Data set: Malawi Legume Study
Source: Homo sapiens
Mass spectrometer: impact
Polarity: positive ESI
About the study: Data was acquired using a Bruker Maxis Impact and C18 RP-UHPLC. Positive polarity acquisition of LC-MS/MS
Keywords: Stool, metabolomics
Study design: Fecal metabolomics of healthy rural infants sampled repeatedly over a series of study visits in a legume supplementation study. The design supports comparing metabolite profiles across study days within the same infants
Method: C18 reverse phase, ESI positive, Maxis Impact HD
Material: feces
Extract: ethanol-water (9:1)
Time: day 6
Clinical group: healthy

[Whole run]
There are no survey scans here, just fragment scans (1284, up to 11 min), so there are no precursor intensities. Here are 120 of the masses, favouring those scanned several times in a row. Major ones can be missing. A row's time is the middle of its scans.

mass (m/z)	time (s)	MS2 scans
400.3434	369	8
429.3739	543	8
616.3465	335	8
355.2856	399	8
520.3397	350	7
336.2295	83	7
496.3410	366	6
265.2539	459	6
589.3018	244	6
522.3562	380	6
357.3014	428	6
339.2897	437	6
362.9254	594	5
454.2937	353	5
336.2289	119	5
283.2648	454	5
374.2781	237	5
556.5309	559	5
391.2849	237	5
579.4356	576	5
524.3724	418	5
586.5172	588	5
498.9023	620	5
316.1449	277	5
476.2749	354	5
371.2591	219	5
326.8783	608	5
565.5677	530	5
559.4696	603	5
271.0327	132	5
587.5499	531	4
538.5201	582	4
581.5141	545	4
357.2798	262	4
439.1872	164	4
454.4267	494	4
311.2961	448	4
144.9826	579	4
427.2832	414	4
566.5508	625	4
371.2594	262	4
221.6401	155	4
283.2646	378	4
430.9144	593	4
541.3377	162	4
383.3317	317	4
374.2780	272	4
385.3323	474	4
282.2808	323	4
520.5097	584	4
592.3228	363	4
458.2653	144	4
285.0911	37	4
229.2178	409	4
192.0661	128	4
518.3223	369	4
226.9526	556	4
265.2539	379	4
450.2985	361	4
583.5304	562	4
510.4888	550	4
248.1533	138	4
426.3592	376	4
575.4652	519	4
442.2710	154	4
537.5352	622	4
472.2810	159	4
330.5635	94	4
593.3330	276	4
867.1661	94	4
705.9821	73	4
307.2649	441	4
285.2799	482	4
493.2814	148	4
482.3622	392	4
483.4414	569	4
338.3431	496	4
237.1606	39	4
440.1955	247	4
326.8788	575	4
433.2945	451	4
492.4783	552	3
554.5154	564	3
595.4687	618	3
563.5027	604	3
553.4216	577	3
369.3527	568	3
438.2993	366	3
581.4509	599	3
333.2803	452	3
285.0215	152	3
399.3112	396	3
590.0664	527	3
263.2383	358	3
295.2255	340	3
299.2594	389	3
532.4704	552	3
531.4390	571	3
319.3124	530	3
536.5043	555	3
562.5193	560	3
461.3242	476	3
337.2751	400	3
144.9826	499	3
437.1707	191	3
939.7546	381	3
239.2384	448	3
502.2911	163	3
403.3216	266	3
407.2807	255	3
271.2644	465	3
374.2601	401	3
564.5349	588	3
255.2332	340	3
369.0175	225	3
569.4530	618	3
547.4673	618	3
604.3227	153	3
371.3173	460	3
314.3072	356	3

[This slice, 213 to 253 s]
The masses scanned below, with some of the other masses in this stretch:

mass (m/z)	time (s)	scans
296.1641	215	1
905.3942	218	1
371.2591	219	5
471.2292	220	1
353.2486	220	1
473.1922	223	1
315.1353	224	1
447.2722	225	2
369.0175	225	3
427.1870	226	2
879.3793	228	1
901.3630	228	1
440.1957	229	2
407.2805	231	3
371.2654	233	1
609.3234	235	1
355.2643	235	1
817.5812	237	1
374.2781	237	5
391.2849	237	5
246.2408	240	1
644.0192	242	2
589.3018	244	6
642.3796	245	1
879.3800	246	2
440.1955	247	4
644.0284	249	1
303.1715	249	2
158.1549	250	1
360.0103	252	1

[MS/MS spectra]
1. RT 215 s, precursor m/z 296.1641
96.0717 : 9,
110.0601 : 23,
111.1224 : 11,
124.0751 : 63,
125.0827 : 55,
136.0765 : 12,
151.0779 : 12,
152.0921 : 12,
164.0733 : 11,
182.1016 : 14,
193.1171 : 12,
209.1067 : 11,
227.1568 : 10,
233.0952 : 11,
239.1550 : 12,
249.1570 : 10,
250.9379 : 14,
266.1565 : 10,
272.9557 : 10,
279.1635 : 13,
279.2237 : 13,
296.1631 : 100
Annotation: Tentative composition C19H22NO2+. This scan alone may not settle the call.

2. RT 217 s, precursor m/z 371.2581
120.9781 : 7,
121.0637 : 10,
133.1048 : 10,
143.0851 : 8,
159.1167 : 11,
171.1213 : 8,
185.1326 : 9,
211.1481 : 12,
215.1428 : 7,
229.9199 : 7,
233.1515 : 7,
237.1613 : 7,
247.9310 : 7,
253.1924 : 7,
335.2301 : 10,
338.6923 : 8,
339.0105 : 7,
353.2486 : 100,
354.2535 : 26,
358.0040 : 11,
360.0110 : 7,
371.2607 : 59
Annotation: Tentative composition C24H35O3+.
Fragment ions: 371.2607 = C24H35O3+ (precursor); 353.2486 = C24H33O2+ (loss of H2O); 215.1428 = C15H19O+ (loss of C9H16O2); 211.1481 = C16H19+ (loss of C8H16O3); 185.1326 = C14H17+ (loss of C10H18O3); 159.1167 = C12H15+; 143.0851 = C11H11+

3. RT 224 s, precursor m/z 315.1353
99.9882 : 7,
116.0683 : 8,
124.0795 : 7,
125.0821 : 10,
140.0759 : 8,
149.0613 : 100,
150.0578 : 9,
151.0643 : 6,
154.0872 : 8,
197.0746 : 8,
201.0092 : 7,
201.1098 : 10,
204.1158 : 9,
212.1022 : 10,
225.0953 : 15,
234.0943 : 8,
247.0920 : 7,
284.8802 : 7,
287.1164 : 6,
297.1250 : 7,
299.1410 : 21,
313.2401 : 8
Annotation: Tentative composition C17H19N2O4+. Some main peaks are unassigned, so the spectrum may be mixed.

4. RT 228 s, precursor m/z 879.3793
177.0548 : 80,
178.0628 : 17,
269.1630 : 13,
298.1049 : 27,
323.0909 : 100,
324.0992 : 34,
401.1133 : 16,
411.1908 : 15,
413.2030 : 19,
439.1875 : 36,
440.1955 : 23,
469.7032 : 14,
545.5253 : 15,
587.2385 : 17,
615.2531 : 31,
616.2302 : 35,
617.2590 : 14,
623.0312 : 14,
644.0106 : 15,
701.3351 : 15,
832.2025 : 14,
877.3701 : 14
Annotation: Tentative composition C48H55N4O12+. This scan alone may not settle the call.
Fragment ions: 440.1955 = C27H26N3O3+; 439.1875 = C24H27N2O6+; 411.1908 = C23H27N2O5+; 324.0992 = C17H14N3O4+; 323.0909 = C19H15O5+; 298.1049 = C12H16N3O6+; 269.1630 = C14H23NO4+•; 178.0628 = C10H10O3+•; 177.0548 = C10H9O3+

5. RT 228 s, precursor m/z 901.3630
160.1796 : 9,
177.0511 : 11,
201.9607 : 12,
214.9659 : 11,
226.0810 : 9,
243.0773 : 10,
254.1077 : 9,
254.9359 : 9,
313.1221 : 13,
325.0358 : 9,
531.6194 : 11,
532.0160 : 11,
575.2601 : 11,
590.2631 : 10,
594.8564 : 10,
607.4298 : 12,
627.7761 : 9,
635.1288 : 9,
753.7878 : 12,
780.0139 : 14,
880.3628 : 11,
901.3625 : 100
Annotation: Tentative composition C48H54N4NaO12+. This ion alone may not settle the call.
Fragment ions: 901.3625 = C48H54N4NaO12+ (precursor); 226.0810 = C7H13N3NaO4+; 201.9607 = C3HNNaO8+; 177.0511 = C5H9N2O5+

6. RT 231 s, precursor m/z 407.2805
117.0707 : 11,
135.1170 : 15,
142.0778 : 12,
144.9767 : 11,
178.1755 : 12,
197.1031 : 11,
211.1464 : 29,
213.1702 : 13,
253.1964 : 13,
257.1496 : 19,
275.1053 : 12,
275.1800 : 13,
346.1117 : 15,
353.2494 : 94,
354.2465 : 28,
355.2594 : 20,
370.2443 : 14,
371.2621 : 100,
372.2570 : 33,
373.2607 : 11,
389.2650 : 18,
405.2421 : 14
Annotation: Composition C24H39O5+; not identified further.

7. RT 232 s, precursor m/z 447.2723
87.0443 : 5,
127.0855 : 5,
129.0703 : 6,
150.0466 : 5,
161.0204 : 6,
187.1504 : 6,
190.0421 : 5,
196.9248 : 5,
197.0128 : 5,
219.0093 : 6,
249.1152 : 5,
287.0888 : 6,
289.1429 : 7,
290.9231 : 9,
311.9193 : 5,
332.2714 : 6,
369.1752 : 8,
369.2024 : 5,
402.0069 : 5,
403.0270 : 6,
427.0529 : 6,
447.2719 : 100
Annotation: Tentative composition C24H40NaO6+. This ion alone may not settle the call.

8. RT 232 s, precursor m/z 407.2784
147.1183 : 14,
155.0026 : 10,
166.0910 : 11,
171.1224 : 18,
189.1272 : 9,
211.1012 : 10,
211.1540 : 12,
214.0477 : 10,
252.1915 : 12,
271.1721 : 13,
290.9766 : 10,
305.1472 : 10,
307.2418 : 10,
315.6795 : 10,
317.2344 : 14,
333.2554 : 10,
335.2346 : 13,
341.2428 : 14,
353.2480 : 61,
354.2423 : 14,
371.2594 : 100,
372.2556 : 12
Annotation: Composition C24H39O5+; not identified further. This scan alone may not settle the call.
Candidates for C24H38O5 [M+H]+, with the chance of each: 7-Ketodeoxycholic acid, CC(CCC(=O)O)C1CCC2C3C(=O)CC4CC(O)CCC4(C)C3CC(O)C12C (0.06); 3-alpha-7-beta-12-keto, CC(CCC(=O)O)C1CCC2C3C(O)CC4CC(O)CCC4(C)C3CC(=O)C12C (0.05); 3beta,7alpha,12alpha-Trihydroxychol-5-en-24-oic Acid, CC(CCC(=O)O)C1CCC2C3C(O)C=C4CC(O)CCC4(C)C3CC(O)C12C (0.04); none of these (0.85)
Fragment ions: 371.2594 = C24H35O3+ (loss of 2 H2O); 354.2423 = C20H34O5+•; 353.2480 = C24H33O2+ (loss of 3 H2O); 317.2344 = C17H33O5+ (loss of C7H6); 307.2418 = C23H31+; 189.1272 = C13H17O+

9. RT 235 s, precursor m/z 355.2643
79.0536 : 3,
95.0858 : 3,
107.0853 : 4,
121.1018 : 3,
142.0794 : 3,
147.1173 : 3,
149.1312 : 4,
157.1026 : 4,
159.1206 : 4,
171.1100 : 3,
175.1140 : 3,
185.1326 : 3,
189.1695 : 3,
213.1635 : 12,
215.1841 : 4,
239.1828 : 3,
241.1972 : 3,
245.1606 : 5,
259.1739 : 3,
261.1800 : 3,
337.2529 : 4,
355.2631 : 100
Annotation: Composition C24H35O2+; not identified further. Possibly formed in the source.

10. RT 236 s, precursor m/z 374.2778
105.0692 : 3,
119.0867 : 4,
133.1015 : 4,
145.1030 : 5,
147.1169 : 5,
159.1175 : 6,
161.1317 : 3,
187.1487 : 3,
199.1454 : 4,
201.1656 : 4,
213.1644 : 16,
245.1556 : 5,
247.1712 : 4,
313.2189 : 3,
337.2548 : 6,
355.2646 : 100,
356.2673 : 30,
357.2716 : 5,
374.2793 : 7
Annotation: By mass alone: 159.1175 C12H15+, 147.1169 C11H15+. Formula: undetermined. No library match.

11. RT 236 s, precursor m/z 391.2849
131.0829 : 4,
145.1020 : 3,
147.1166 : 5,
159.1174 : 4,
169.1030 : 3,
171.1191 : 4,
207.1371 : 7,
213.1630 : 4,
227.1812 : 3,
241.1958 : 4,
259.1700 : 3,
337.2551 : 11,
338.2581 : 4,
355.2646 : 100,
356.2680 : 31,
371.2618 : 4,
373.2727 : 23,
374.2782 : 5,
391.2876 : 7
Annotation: Likely cholic acid, CC(CCC(=O)O)C1CCC2C3C(O)CC4CC(O)CCC4(C)C3CC(O)C12C or a close isomer (C24H40O5, [M+H-H2O]+). Likely class: Steroids and steroid derivatives.
Candidates, with the chance of each: cholic acid, CC(CCC(=O)O)C1CCC2C3C(O)CC4CC(O)CCC4(C)C3CC(O)C12C as [M+H-H2O]+ (0.36); CC(CCC(=O)O)C1CCC2C3CCC4CC(O)CCC4(C)C34OC4CC12C as [M+H]+ (0.04); 3beta-Hydroxy-11-oxo-5beta-cholan-24-oic Acid, CC(CCC(=O)O)C1CCC2C3CCC4CC(O)CCC4(C)C3C(=O)CC12C as [M+H]+ (0.04); CC(CCC(=O)O)C1CCC2C3C(O)CC4CC(O)CCC4(C)C3C(O)CC12C as [M+H-H2O]+ (0.04); 3alpha,12alpha,15alpha-Trihydroxy-5beta-cholan-24-oic Acid, CC(CCC(=O)O)C1CC(O)C2C3CCC4CC(O)CCC4(C)C3CC(O)C12C as [M+H-H2O]+ (0.04); none of these (0.48)
Fragment ions: 391.2876 = C24H39O4+ (precursor); 373.2727 = C24H37O3+ (loss of H2O); 355.2646 = C24H35O2+ (loss of 2 H2O); 337.2551 = C24H33O+ (loss of 3 H2O); 213.1630 = C16H21+ (loss of C8H18O4); 207.1371 = C13H19O2+ (loss of C11H20O2); 159.1174 = C12H15+; 147.1166 = C11H15+

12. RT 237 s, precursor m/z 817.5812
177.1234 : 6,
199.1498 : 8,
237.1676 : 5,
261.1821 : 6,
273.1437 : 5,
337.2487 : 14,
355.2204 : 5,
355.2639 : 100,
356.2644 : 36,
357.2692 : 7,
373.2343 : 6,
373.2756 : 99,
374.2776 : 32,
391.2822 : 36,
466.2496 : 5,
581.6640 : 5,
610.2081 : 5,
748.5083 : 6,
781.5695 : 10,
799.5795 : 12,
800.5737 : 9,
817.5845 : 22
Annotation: Comes out with scan 11, and the two masses fit one molecule, C24H40O5, as [M+H-H2O]+ there and [2M+H]+ here. So this ion is probably C48H81O10+.
Fragment ions: 817.5845 = C48H81O10+ (precursor); 373.2756 = C24H37O3+; 355.2639 = C24H35O2+

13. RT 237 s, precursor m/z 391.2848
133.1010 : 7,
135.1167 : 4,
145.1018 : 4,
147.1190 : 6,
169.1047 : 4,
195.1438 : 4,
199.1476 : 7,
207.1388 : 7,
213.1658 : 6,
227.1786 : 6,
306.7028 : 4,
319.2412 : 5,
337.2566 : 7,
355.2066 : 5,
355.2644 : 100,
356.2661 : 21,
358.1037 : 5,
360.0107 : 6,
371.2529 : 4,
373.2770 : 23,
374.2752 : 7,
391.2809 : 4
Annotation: Composition C24H39O4+; not identified further. Likely class: Steroids and steroid derivatives. This scan alone may not settle the call.
Fragment ions: 391.2809 = C24H39O4+ (precursor); 355.2644 = C24H35O2+ (loss of 2 H2O); 319.2412 = C24H31+; 227.1786 = C17H23+ (loss of C7H16O4); 207.1388 = C13H19O2+ (loss of C11H20O2); 199.1476 = C15H19+ (loss of C9H20O4); 145.1018 = C11H13+; 135.1167 = C10H15+; 133.1010 = C10H13+

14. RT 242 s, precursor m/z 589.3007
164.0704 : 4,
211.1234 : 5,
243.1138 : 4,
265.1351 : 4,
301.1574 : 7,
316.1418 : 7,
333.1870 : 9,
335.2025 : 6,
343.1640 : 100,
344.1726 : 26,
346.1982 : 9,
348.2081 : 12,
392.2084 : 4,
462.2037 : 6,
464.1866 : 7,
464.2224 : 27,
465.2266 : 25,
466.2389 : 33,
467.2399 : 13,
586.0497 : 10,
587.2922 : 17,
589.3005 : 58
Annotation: Likely formula C33H40N4O6 ([M+H]+, ion C33H41N4O6+). This scan alone may not settle the call.
Candidates for C33H40N4O6 [M+H]+, with the chance of each: C=CC1=C(C)C(CC2=NC(=Cc3[nH]c(CC4NC(=O)C(C)=C4CC)c(C)c3CCC(=O)O)C(CCC(=O)O)=C2C)NC1=O (0.35); C=CC1=C(C)C(=O)NC1CC1=NC(=Cc2[nH]c(CC3NC(=O)C(CC)=C3C)c(C)c2CCC(=O)O)C(CCC(=O)O)=C1C (0.04); none of these (0.61)
Fragment ions: 589.3005 = C33H41N4O6+ (precursor); 466.2389 = C31H32NO3+ (loss of C2H9N3O3); 465.2266 = C28H33O6+ (loss of C5H8N4); 464.2224 = C31H30NO3+; 464.1866 = C30H26NO4+; 462.2037 = C26H28N3O5+ (loss of C7H13NO); 392.2084 = C21H30NO6+ (loss of C12H11N3); 348.2081 = C22H26N3O+; 346.1982 = C15H28N3O6+; 344.1726 = C19H24N2O4+•; 343.1640 = C19H23N2O4+; 335.2025 = C23H27O2+; 333.1870 = C23H25O2+; 265.1351 = C17H17N2O+; 243.1138 = C14H15N2O2+; 211.1234 = C14H15N2+; 164.0704 = C9H10NO2+

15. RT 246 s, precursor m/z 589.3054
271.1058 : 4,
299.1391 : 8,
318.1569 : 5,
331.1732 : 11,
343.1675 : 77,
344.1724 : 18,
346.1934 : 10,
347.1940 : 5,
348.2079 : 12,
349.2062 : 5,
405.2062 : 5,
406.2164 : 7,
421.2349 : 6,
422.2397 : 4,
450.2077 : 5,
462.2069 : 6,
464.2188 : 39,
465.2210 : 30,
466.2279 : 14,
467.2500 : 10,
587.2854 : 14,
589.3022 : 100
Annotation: [M+H]+ of C33H40N4O6; best candidate, uncertain: C=CC1=C(C)C(CC2=NC(=Cc3[nH]c(CC4NC(=O)C(C)=C4CC)c(C)c3CCC(=O)O)C(CCC(=O)O)=C2C)NC1=O. Likely class: Tetrapyrroles and derivatives. This scan alone may not settle the call.
Candidates for C33H40N4O6 [M+H]+, with the chance of each: C=CC1=C(C)C(CC2=NC(=Cc3[nH]c(CC4NC(=O)C(C)=C4CC)c(C)c3CCC(=O)O)C(CCC(=O)O)=C2C)NC1=O (0.58); none of these (0.42)
Fragment ions: 589.3022 = C33H41N4O6+ (precursor); 466.2279 = C30H30N2O3+•; 464.2188 = C26H30N3O5+ (loss of C7H11NO); 462.2069 = C31H28NO3+; 450.2077 = C30H28NO3+; 421.2349 = C22H33N2O6+ (loss of C11H8N2); 406.2164 = C29H28NO+ (loss of C4H13N3O5); 405.2062 = C26H29O4+ (loss of C7H12N4O2); 348.2079 = C22H26N3O+; 347.1940 = C14H27N4O6+; 343.1675 = C19H23N2O4+; 331.1732 = C14H25N3O6+•; 299.1391 = C17H19N2O3+

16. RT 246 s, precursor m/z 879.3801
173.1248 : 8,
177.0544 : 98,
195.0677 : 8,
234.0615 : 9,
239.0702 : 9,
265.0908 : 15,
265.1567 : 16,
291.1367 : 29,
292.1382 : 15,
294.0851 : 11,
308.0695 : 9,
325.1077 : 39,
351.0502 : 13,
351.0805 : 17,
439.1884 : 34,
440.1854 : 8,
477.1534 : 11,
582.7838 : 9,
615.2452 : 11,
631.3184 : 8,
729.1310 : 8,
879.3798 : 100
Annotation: Likely formula C48H54N4O12 ([M+H]+, ion C48H55N4O12+). This scan alone may not settle the call.
Fragment ions: 879.3798 = C48H55N4O12+ (precursor); 294.0851 = C13H14N2O6+•; 265.1567 = C14H21N2O3+; 239.0702 = C15H11O3+; 234.0615 = C8H12NO7+; 195.0677 = C11H7N4+; 177.0544 = C10H9O3+

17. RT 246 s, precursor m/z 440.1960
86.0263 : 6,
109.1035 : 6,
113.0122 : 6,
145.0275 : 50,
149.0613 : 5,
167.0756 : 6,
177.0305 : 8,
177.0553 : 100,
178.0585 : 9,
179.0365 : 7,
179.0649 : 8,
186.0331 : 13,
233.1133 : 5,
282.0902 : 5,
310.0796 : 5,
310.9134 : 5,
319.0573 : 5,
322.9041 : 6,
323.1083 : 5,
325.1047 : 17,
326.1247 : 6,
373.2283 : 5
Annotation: Tentative composition C21H30NO9+. This scan alone may not settle the call.
Fragment ions: 326.1247 = C15H20NO7+ (loss of C6H10O2); 177.0553 = C10H9O3+

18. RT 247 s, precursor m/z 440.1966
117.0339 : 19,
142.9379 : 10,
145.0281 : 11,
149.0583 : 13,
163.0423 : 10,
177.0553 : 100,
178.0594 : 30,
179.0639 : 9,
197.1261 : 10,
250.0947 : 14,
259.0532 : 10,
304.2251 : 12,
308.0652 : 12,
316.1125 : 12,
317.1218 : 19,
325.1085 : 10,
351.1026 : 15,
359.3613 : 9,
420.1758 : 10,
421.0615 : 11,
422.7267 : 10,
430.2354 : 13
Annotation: Formula: undetermined. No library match.

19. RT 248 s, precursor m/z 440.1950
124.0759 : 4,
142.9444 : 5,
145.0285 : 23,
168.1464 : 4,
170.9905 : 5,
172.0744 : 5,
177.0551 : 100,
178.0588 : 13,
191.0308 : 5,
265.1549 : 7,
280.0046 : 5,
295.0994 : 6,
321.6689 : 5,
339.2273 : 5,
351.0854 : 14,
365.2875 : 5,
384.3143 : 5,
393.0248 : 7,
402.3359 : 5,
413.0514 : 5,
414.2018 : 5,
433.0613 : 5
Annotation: Tentative composition C21H30NO9+. This scan alone may not settle the call.
Fragment ions: 177.0551 = C10H9O3+; 145.0285 = C9H5O2+

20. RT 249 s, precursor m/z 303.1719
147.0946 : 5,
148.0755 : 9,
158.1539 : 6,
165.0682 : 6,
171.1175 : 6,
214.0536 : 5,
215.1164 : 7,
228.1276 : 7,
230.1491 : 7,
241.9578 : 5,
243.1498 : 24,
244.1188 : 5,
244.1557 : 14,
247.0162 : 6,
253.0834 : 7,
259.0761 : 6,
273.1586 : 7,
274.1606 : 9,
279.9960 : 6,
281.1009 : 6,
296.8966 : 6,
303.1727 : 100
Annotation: Tentative composition C17H23N2O3+. This scan alone may not settle the call.

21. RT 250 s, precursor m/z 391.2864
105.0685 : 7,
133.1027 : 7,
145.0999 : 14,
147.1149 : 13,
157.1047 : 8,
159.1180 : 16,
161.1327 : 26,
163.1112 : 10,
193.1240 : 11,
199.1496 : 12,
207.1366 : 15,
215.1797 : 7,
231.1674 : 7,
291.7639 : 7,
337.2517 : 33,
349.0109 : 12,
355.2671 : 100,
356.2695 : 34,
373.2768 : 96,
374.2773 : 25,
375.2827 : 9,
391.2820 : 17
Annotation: Composition C24H39O4+; not identified further. This scan alone may not settle the call.

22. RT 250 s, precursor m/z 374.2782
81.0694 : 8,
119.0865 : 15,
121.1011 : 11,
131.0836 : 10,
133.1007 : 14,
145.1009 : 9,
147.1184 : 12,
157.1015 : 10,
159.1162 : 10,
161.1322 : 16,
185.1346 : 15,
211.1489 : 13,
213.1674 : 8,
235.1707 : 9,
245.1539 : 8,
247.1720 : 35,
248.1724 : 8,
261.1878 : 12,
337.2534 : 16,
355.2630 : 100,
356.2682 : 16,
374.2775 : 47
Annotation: By mass alone: 161.1322 C12H17+, 159.1162 C12H15+, 157.1015 C12H13+, 145.1009 C11H13+, 133.1007 C10H13+, 121.1011 C9H13+, 119.0865 C9H11+, 81.0694 C6H9+. Formula: undetermined. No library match.

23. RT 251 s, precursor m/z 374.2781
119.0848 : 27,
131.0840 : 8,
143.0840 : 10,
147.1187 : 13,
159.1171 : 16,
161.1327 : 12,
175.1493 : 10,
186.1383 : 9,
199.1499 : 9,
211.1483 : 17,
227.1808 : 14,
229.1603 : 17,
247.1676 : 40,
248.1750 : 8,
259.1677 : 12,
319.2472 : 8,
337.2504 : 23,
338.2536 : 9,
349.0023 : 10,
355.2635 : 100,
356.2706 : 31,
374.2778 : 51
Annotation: By mass alone: 161.1327 C12H17+, 159.1171 C12H15+. Formula: undetermined. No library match.

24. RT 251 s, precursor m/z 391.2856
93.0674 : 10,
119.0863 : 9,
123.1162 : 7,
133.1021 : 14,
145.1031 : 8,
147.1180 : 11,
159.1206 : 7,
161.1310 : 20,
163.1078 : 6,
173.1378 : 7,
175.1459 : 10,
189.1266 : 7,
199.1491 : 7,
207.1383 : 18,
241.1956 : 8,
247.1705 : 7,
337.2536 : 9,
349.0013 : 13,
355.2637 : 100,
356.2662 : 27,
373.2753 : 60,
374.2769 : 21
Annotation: Likely cholic acid, CC(CCC(=O)O)C1CCC2C3C(O)CC4CC(O)CCC4(C)C3CC(O)C12C or a close isomer (C24H40O5, [M+H-H2O]+). Likely class: Steroids and steroid derivatives.
Candidates, with the chance of each: cholic acid, CC(CCC(=O)O)C1CCC2C3C(O)CC4CC(O)CCC4(C)C3CC(O)C12C as [M+H-H2O]+ (0.34); CC(CCC(=O)O)C1CCC2C3CCC4CC(O)CCC4(C)C34OC4CC12C as [M+H]+ (0.04); 3beta-Hydroxy-11-oxo-5beta-cholan-24-oic Acid, CC(CCC(=O)O)C1CCC2C3CCC4CC(O)CCC4(C)C3C(=O)CC12C as [M+H]+ (0.04); CC(CCC(=O)O)C1CCC2C3C(O)CC4CC(O)CCC4(C)C3C(O)CC12C as [M+H-H2O]+ (0.04); 3alpha,12alpha,15alpha-Trihydroxy-5beta-cholan-24-oic Acid, CC(CCC(=O)O)C1CC(O)C2C3CCC4CC(O)CCC4(C)C3CC(O)C12C as [M+H-H2O]+ (0.04); none of these (0.50)
Fragment ions: 373.2753 = C24H37O3+ (loss of H2O); 355.2637 = C24H35O2+ (loss of 2 H2O); 337.2536 = C24H33O+ (loss of 3 H2O); 247.1705 = C16H23O2+ (loss of C8H16O2); 241.1956 = C18H25+ (loss of C6H14O4); 207.1383 = C13H19O2+ (loss of C11H20O2); 199.1491 = C15H19+ (loss of C9H20O4); 189.1266 = C13H17O+; 147.1180 = C11H15+; 133.1021 = C10H13+; 123.1162 = C9H15+; 119.0863 = C9H11+

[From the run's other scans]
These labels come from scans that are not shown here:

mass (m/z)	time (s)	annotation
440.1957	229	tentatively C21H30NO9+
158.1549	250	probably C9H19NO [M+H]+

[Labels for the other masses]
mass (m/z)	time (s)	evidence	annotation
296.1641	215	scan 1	tentatively C19H22NO2+
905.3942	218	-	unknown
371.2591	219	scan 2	tentatively C24H35O3+
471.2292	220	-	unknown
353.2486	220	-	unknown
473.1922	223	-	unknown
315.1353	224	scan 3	tentatively C17H19N2O4+ (the spectrum may be mixed)
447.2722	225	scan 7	tentatively C24H40NaO6+
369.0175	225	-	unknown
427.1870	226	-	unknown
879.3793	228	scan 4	tentatively C48H55N4O12+
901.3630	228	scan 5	tentatively C48H54N4NaO12+
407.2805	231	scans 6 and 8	probably C24H39O5+
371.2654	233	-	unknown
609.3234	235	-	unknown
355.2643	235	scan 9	probably C24H35O2+
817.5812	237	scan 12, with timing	probably [2M+H]+ of the molecule that gives 391.2849 (likely cholic acid or an isomer)
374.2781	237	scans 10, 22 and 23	unknown
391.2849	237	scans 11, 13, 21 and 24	likely cholic acid or an isomer, C24H40O5 [M+H-H2O]+
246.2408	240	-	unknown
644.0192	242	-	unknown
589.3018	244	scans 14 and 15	tentatively C=CC1=C(C)C(CC2=NC(=Cc3[nH]c(CC4NC(=O)C(C)=C4CC)c(C)c3CCC(=O)O)C(CCC(=O)O)=C2C)NC1=O, C33H40N4O6 [M+H]+
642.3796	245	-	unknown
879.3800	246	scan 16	probably C48H54N4O12 [M+H]+
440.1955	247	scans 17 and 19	tentatively C21H30NO9+
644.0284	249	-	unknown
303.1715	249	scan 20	tentatively C17H23N2O3+
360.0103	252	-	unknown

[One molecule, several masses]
- At 237 s, 2 masses probably come from one molecule, likely cholic acid or an isomer (C24H40O5): 391.2849 [M+H-H2O]+ and 817.5812 [2M+H]+.